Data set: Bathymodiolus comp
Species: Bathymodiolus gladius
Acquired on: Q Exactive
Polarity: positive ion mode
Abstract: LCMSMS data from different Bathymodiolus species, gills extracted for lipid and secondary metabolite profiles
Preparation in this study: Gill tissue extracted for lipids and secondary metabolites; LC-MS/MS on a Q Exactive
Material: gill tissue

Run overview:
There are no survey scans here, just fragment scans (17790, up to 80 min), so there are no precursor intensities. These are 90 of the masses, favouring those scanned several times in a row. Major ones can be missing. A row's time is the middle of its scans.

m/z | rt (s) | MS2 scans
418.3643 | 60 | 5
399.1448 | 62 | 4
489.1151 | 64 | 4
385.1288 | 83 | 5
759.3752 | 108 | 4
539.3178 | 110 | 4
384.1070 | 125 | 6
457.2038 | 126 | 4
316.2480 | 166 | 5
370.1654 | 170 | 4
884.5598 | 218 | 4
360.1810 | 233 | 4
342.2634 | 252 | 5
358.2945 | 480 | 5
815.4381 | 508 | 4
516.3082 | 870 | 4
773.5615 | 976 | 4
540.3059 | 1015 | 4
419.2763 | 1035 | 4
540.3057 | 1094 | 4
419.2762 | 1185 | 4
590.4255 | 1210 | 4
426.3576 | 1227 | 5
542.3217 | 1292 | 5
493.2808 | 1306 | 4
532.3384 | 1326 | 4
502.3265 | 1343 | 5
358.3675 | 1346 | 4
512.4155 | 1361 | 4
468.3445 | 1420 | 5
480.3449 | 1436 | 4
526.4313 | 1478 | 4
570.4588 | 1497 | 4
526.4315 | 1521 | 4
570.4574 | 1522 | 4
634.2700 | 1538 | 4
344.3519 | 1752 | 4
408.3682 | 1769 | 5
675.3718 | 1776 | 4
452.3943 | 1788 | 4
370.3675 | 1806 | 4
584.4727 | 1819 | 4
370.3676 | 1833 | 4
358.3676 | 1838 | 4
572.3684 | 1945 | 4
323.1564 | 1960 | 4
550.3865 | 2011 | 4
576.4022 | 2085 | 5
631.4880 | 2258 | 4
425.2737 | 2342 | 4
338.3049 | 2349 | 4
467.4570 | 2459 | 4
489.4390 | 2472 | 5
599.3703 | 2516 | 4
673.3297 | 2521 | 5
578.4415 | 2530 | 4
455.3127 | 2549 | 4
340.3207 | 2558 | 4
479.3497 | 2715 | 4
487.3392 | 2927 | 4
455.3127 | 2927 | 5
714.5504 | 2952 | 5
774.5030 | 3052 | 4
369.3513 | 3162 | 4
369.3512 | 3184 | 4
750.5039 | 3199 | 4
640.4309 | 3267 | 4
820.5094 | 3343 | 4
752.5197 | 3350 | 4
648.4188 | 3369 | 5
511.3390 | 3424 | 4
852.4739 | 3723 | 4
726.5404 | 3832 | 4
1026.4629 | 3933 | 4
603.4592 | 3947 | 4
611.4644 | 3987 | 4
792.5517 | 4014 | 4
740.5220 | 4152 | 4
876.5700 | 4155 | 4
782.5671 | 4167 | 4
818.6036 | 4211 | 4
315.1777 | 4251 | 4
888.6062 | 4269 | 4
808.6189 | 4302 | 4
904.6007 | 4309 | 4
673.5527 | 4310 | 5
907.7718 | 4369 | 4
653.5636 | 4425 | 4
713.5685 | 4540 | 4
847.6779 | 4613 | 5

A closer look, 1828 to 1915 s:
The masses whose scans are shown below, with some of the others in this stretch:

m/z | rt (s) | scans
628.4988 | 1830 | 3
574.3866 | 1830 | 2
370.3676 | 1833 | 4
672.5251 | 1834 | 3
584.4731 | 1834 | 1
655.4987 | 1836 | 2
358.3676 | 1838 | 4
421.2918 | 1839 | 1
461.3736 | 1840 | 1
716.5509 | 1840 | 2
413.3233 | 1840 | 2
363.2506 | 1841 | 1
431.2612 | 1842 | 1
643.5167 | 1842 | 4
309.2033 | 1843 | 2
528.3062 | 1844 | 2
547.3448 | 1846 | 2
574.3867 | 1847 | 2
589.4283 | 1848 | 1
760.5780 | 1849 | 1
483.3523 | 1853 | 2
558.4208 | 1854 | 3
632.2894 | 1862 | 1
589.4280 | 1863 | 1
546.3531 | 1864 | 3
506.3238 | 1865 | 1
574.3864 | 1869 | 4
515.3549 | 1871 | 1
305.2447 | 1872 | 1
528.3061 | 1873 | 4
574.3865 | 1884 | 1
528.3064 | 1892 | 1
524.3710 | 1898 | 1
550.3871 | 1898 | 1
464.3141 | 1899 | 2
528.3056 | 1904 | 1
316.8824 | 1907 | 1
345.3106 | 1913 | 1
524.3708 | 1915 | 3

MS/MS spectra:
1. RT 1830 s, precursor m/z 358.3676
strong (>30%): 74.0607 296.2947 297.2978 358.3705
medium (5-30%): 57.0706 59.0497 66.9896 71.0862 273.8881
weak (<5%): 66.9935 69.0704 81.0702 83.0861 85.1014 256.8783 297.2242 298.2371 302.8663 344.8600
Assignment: C22H48NO2+; most likely C22H47NO2 as [M+H]+. No structure assigned.
Assigned peaks:
- 57.0706 = C4H9+
- 59.0497 = C3H7O+
- 71.0862 = C5H11+
- 74.0607 = C3H8NO+
- 81.0702 = C6H9+
- 85.1014 = C6H13+
- 296.2947 = C19H38NO+
- 358.3705 = C22H48NO2+ precursor

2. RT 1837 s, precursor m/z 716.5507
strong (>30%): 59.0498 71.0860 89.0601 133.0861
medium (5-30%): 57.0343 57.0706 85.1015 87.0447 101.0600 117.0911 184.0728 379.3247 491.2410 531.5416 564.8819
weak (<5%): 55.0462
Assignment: Tentatively CCCCCCCCCCCCCCOCCOCCOCCOCCOCCOCCOCCOCCOCCOCCOCCO or a related isomer (C36H74O12, [M+NH4]+). Class: Organooxygen compounds.
Assigned peaks:
- 57.0343 = C3H5O+
- 57.0706 = C4H9+
- 59.0498 = C3H7O+
- 71.0860 = C5H11+
- 85.1015 = C6H13+
- 87.0447 = C4H7O2+
- 89.0601 = C4H9O2+
- 101.0600 = C5H9O2+
- 117.0911 = C6H13O2+
- 133.0861 = C6H13O3+

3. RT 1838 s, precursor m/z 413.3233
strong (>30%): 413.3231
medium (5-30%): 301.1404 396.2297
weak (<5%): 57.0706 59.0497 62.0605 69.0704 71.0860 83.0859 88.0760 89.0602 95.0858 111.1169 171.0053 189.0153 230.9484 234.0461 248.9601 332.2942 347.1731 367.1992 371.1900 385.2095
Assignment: Small ions: 111.1169 C8H15+, 95.0858 C7H11+, 89.0602 C4H9O2+, 88.0760 C4H10NO+, 83.0859 C6H11+, 71.0860 C5H11+, 69.0704 C5H9+, 62.0605 C2H8NO+, 59.0497 C3H7O+, 57.0706 C4H9+.

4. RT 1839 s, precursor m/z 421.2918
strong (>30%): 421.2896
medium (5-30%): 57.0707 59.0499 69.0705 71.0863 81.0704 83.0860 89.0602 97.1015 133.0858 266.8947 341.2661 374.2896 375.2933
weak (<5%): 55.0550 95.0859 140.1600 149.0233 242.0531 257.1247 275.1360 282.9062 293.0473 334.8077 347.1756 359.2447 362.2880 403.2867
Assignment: Small ions: 149.0233 C8H5O3+, 133.0858 C6H13O3+, 97.1015 C7H13+, 95.0859 C7H11+, 89.0602 C4H9O2+, 83.0860 C6H11+, 81.0704 C6H9+, 71.0863 C5H11+, 69.0705 C5H9+. Possible markers: 149.0233 (phthalate), 133.0858 (polyethylene glycol unit), 89.0602 (polyethylene glycol unit).

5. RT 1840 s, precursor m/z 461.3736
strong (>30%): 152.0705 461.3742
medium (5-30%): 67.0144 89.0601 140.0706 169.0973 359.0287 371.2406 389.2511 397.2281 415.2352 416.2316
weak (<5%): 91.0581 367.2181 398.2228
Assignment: Small ions: 169.0973 C8H13N2O2+, 152.0705 C8H10NO2+, 140.0706 C7H10NO2+, 89.0601 C4H9O2+. Tentative formulas, best first: C28H49N2O3+, score 0.34.

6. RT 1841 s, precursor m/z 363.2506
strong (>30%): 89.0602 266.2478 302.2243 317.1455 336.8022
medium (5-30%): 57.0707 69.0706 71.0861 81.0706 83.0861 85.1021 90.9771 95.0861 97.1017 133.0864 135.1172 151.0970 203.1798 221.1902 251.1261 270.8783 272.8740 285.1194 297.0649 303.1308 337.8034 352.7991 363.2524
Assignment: C20H36NaO4+; most likely C20H36O4 as [M+Na]+. No structure assigned.

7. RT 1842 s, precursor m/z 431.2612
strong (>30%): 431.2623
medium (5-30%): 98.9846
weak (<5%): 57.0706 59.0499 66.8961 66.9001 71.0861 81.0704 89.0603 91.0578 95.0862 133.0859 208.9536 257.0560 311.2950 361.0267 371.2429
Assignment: C20H40NaO8+; most likely C20H40O8 as [M+Na]+. No structure assigned. Class: Carboxylic acids and derivatives. This ion alone may not settle the call.
Assigned peaks:
- 57.0706 = C4H9+
- 59.0499 = C3H7O+
- 71.0861 = C5H11+
- 81.0704 = C6H9+
- 89.0603 = C4H9O2+
- 95.0862 = C7H11+
- 133.0859 = C6H13O3+
- 371.2429 = C20H35O6+
- 431.2623 = C20H40NaO8+ precursor

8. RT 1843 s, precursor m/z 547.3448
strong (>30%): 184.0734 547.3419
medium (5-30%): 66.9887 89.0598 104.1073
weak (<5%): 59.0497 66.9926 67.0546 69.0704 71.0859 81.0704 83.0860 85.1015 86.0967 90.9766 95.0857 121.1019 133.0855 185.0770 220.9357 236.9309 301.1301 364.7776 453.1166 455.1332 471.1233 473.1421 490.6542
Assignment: Small ions: 104.1073 C5H14NO+, 95.0857 C7H11+, 89.0598 C4H9O2+, 86.0967 C5H12N+, 83.0860 C6H11+, 81.0704 C6H9+. Possible markers: 104.1073 (choline).

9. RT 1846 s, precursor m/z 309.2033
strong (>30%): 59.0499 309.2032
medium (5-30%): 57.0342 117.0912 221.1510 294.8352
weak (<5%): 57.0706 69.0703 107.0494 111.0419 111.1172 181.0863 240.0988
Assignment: [M+Na]+ of C16H30O4; best candidate, uncertain: 2,2,4-Trimethyl-1,3-pentadienol diisobutyrate, CC(C)C(=O)OCC(C)(C)C(OC(=O)C(C)C)C(C)C.
Assigned peaks:
- 57.0342 = C3H5O+
- 59.0499 = C3H7O+
- 69.0703 = C5H9+
- 111.0419 = C4H8NaO2+ (loss of C12H22O2)
- 111.1172 = C8H15+ (loss of C8H15NaO4)
- 117.0912 = C6H13O2+ (loss of C10H17NaO2)
- 221.1510 = C12H22NaO2+ (loss of C4H8O2)
- 309.2032 = C16H30NaO4+ precursor
Possible structures for C16H30O4 [M+Na]+ (probability):
- 2,2,4-Trimethyl-1,3-pentadienol diisobutyrate, CC(C)C(=O)OCC(C)(C)C(OC(=O)C(C)C)C(C)C (0.52)
- something else (0.48)

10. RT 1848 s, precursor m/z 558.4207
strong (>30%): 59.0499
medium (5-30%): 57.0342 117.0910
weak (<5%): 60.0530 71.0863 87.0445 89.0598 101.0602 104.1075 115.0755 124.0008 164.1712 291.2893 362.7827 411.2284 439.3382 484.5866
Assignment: [M+NH4]+ of C27H56O10; best candidate, uncertain: PPG (9), CC(O)COC(C)COC(C)COC(C)COC(C)COC(C)COC(C)COC(C)COC(C)CO. Class: Organooxygen compounds.
Assigned peaks:
- 57.0342 = C3H5O+
- 59.0499 = C3H7O+
- 117.0910 = C6H13O2+
Possible structures for C27H56O10 [M+NH4]+ (probability):
- PPG (9), CC(O)COC(C)COC(C)COC(C)COC(C)COC(C)COC(C)COC(C)COC(C)CO (0.57)
- something else (0.43)

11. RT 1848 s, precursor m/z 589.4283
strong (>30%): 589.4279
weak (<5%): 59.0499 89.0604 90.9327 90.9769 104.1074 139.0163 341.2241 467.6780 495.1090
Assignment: Ion formula probably C30H62NaO9+. This ion alone may not settle the call.

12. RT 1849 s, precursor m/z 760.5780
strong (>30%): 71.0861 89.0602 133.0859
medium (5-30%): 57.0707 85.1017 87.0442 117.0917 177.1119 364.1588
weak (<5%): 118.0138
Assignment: Tentatively CCCCCCCCCCCCCCOCCOCCOCCOCCOCCOCCOCCOCCOCCOCCOCCOCCO or a related isomer (C38H78O13, [M+NH4]+). Class: Organooxygen compounds.
Assigned peaks:
- 57.0707 = C4H9+
- 71.0861 = C5H11+
- 85.1017 = C6H13+
- 87.0442 = C4H7O2+
- 89.0602 = C4H9O2+
- 117.0917 = C6H13O2+
- 133.0859 = C6H13O3+
- 177.1119 = C8H17O4+

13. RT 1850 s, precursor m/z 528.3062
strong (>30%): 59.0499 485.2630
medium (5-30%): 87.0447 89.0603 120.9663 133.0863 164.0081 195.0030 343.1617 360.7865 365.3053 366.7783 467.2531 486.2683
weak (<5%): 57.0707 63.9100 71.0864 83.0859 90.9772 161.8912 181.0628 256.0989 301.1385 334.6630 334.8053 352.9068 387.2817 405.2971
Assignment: The ion is C25H48NNaO7P+.

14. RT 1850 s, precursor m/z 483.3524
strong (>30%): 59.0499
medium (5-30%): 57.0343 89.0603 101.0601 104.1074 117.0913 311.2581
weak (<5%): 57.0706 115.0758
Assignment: [M+H]+ of C24H50O9; probably PPG (8), CC(O)COC(C)COC(C)COC(C)COC(C)COC(C)COC(C)COC(C)CO or a near isomer. Class: Organooxygen compounds.
Assigned peaks:
- 57.0343 = C3H5O+
- 59.0499 = C3H7O+
- 89.0603 = C4H9O2+
- 101.0601 = C5H9O2+
- 115.0758 = C6H11O2+
- 117.0913 = C6H13O2+
Possible structures for C24H50O9 [M+H]+ (probability):
- PPG (8), CC(O)COC(C)COC(C)COC(C)COC(C)COC(C)COC(C)COC(C)CO (0.21)
- CC(O)COC(C)COC(C)COC(C)COCC(C)OCC(C)OCC(C)OCC(C)O (0.13)
- something else (0.66)

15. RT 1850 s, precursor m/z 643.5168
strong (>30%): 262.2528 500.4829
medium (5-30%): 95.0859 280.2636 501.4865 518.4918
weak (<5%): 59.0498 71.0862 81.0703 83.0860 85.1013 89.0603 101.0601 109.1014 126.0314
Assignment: Tentatively CCCCCCCCCC=CCCC=CC(O)C(COP(=O)(O)CCN)NC(=O)CCCCCCCCCCCCCCC or a related isomer (C36H71N2O5P, [M+H]+). Class: Sphingolipids.
Assigned peaks:
- 95.0859 = C7H11+
- 262.2528 = C18H32N+
- 280.2636 = C18H34NO+
- 500.4829 = C34H62NO+
Possible structures for C36H71N2O5P [M+H]+ (probability):
- CCCCCCCCCC=CCCC=CC(O)C(COP(=O)(O)CCN)NC(=O)CCCCCCCCCCCCCCC (0.38)
- something else (0.62)

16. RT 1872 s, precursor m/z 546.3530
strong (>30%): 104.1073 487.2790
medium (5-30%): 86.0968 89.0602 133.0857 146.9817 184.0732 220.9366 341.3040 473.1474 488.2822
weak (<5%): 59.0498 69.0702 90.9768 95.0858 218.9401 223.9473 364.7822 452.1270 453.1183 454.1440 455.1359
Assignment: C26H54NNaO7P+; most likely C26H54NO7P as [M+Na]+. No structure assigned. Class: Glycerophospholipids.
Assigned peaks:
- 86.0968 = C5H12N+
- 104.1073 = C5H14NO+
- 146.9817 = C2H5NaO4P+

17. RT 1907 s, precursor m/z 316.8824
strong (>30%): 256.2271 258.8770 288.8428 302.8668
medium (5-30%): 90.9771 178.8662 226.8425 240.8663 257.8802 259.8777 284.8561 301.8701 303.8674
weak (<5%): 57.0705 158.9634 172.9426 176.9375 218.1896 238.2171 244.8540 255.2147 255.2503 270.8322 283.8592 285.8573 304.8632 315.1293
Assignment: Reads as inorganic or metal-containing ion.

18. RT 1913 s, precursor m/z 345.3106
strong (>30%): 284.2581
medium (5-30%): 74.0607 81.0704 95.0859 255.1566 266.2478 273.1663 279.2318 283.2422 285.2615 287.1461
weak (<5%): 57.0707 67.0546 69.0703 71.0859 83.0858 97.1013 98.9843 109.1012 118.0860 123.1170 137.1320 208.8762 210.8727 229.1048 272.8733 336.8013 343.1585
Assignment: Small ions: 95.0859 C7H11+, 81.0704 C6H9+, 74.0607 C3H8NO+.

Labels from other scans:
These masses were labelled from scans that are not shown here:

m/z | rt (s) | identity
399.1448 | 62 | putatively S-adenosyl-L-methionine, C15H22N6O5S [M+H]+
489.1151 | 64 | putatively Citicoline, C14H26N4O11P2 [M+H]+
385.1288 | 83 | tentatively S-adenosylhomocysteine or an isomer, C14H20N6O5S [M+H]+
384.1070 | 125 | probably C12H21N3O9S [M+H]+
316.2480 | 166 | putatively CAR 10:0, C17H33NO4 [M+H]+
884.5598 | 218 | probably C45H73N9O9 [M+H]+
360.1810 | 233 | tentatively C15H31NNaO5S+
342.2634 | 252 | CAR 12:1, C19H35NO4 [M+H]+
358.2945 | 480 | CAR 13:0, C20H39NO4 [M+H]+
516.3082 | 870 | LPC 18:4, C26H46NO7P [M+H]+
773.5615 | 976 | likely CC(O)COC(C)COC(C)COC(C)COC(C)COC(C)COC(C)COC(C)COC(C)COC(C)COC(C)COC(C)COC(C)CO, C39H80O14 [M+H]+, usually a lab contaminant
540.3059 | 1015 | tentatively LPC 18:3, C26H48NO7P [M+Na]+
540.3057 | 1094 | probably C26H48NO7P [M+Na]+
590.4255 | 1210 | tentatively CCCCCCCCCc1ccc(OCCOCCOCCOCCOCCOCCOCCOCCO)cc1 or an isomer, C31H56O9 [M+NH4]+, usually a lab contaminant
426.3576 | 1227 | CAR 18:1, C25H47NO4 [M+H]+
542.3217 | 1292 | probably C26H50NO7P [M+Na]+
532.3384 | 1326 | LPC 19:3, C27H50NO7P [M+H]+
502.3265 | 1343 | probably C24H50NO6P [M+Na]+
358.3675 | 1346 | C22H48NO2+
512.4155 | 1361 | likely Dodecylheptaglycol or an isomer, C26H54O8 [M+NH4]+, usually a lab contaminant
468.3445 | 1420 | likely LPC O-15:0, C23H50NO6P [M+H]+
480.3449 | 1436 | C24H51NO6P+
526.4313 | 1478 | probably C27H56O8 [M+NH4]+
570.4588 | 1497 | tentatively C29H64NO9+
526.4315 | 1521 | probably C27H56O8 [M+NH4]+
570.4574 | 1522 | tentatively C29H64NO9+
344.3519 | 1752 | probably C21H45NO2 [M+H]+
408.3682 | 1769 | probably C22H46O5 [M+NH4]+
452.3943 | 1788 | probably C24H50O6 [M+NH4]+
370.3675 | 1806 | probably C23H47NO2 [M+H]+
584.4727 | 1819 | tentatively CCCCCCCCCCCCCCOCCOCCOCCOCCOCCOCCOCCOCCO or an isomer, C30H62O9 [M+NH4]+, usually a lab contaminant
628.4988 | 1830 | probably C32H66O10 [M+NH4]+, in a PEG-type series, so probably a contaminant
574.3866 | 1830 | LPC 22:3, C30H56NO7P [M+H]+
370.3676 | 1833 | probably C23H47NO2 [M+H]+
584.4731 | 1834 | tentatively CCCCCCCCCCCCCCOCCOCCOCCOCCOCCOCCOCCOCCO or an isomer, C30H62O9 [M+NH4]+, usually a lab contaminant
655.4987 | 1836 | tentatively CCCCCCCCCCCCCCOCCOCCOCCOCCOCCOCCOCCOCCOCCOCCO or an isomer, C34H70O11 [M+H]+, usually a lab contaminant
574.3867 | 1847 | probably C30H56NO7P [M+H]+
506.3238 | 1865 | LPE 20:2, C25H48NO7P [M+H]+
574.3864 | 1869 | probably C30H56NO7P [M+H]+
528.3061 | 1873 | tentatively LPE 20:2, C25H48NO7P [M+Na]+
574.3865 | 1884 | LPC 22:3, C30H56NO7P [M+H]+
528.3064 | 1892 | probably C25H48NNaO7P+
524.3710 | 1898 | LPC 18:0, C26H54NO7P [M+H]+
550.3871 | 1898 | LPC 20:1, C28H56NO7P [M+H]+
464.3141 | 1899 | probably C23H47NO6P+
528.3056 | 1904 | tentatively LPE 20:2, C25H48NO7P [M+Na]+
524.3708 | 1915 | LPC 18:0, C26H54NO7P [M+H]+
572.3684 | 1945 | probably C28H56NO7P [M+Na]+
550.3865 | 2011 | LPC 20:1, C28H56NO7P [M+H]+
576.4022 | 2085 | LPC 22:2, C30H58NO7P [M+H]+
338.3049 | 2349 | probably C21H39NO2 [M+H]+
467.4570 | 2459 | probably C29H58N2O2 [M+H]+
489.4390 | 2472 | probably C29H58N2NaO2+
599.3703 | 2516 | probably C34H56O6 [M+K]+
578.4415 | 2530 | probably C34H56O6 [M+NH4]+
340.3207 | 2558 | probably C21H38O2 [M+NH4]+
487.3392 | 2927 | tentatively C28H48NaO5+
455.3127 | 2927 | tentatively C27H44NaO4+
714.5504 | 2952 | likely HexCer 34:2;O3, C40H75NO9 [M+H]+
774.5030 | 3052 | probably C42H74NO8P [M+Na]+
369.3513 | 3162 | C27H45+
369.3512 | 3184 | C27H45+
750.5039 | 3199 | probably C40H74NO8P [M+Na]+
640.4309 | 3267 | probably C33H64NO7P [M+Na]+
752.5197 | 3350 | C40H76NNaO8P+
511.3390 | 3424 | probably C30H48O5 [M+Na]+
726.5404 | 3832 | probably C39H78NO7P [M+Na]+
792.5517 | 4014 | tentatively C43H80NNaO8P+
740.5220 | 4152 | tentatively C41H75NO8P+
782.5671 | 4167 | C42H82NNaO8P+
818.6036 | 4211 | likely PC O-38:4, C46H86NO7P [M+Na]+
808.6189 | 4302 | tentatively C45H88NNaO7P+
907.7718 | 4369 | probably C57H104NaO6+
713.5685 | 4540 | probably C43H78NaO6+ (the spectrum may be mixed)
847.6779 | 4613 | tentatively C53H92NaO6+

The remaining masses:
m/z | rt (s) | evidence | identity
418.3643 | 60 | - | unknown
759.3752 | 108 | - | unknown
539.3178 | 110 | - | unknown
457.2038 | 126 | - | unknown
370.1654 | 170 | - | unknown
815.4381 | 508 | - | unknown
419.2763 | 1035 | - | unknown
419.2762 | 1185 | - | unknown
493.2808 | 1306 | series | likely an ethoxylated polymer, in a series with steps of C2H4O
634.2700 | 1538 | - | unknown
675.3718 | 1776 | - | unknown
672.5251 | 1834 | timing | probably [M+NH4]+ of the molecule that gives 655.4987 (C34H70O11), usually a lab contaminant
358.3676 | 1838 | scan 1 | probably C22H47NO2 [M+H]+
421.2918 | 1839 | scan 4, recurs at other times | unknown (perhaps background, or a peak's tail)
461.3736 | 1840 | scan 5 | unknown
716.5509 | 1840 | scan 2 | tentatively CCCCCCCCCCCCCCOCCOCCOCCOCCOCCOCCOCCOCCOCCOCCOCCO or an isomer, C36H74O12 [M+NH4]+, usually a lab contaminant
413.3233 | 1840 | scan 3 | unknown
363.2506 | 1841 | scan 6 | probably C20H36O4 [M+Na]+
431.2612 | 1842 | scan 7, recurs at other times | probably C20H40O8 [M+Na]+ (perhaps background, or a peak's tail)
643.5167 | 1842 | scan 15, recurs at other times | tentatively CCCCCCCCCC=CCCC=CC(O)C(COP(=O)(O)CCN)NC(=O)CCCCCCCCCCCCCCC or an isomer, C36H71N2O5P [M+H]+ (perhaps background, or a peak's tail)
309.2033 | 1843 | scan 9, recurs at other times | tentatively 2,2,4-Trimethyl-1,3-pentadienol diisobutyrate, C16H30O4 [M+Na]+, usually a lab contaminant (perhaps background, or a peak's tail)
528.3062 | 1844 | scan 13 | probably C25H48NNaO7P+
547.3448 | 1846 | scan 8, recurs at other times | unknown (perhaps background, or a peak's tail)
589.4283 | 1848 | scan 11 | tentatively C30H62NaO9+
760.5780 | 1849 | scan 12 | tentatively CCCCCCCCCCCCCCOCCOCCOCCOCCOCCOCCOCCOCCOCCOCCOCCOCCO or an isomer, C38H78O13 [M+NH4]+, usually a lab contaminant
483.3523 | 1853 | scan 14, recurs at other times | likely PPG (8) or an isomer, C24H50O9 [M+H]+, usually a lab contaminant (perhaps background, or a peak's tail)
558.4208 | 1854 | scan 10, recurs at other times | tentatively PPG (9), C27H56O10 [M+NH4]+, usually a lab contaminant (perhaps background, or a peak's tail)
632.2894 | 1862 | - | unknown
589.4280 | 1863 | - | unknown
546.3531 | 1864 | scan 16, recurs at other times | probably C26H54NO7P [M+Na]+ (perhaps background, or a peak's tail)
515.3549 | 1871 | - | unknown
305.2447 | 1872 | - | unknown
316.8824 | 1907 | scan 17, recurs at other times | probably an inorganic or metal-containing ion (perhaps background, or a peak's tail)
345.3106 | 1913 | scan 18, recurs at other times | unknown (perhaps background, or a peak's tail)
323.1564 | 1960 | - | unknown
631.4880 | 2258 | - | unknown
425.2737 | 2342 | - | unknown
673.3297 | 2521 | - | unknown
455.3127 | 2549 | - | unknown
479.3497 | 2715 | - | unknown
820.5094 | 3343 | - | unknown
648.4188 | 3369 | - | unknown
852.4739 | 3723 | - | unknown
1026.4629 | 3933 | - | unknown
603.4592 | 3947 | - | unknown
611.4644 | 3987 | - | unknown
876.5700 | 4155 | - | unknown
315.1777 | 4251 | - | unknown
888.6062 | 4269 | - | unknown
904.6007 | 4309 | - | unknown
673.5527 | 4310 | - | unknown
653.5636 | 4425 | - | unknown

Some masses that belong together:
- At 1836 s, 2 masses probably come from one molecule, tentatively CCCCCCCCCCCCCCOCCOCCOCCOCCOCCOCCOCCOCCOCCOCCO or an isomer (C34H70O11), usually a lab contaminant: 655.4987 [M+H]+ and 672.5251 [M+NH4]+.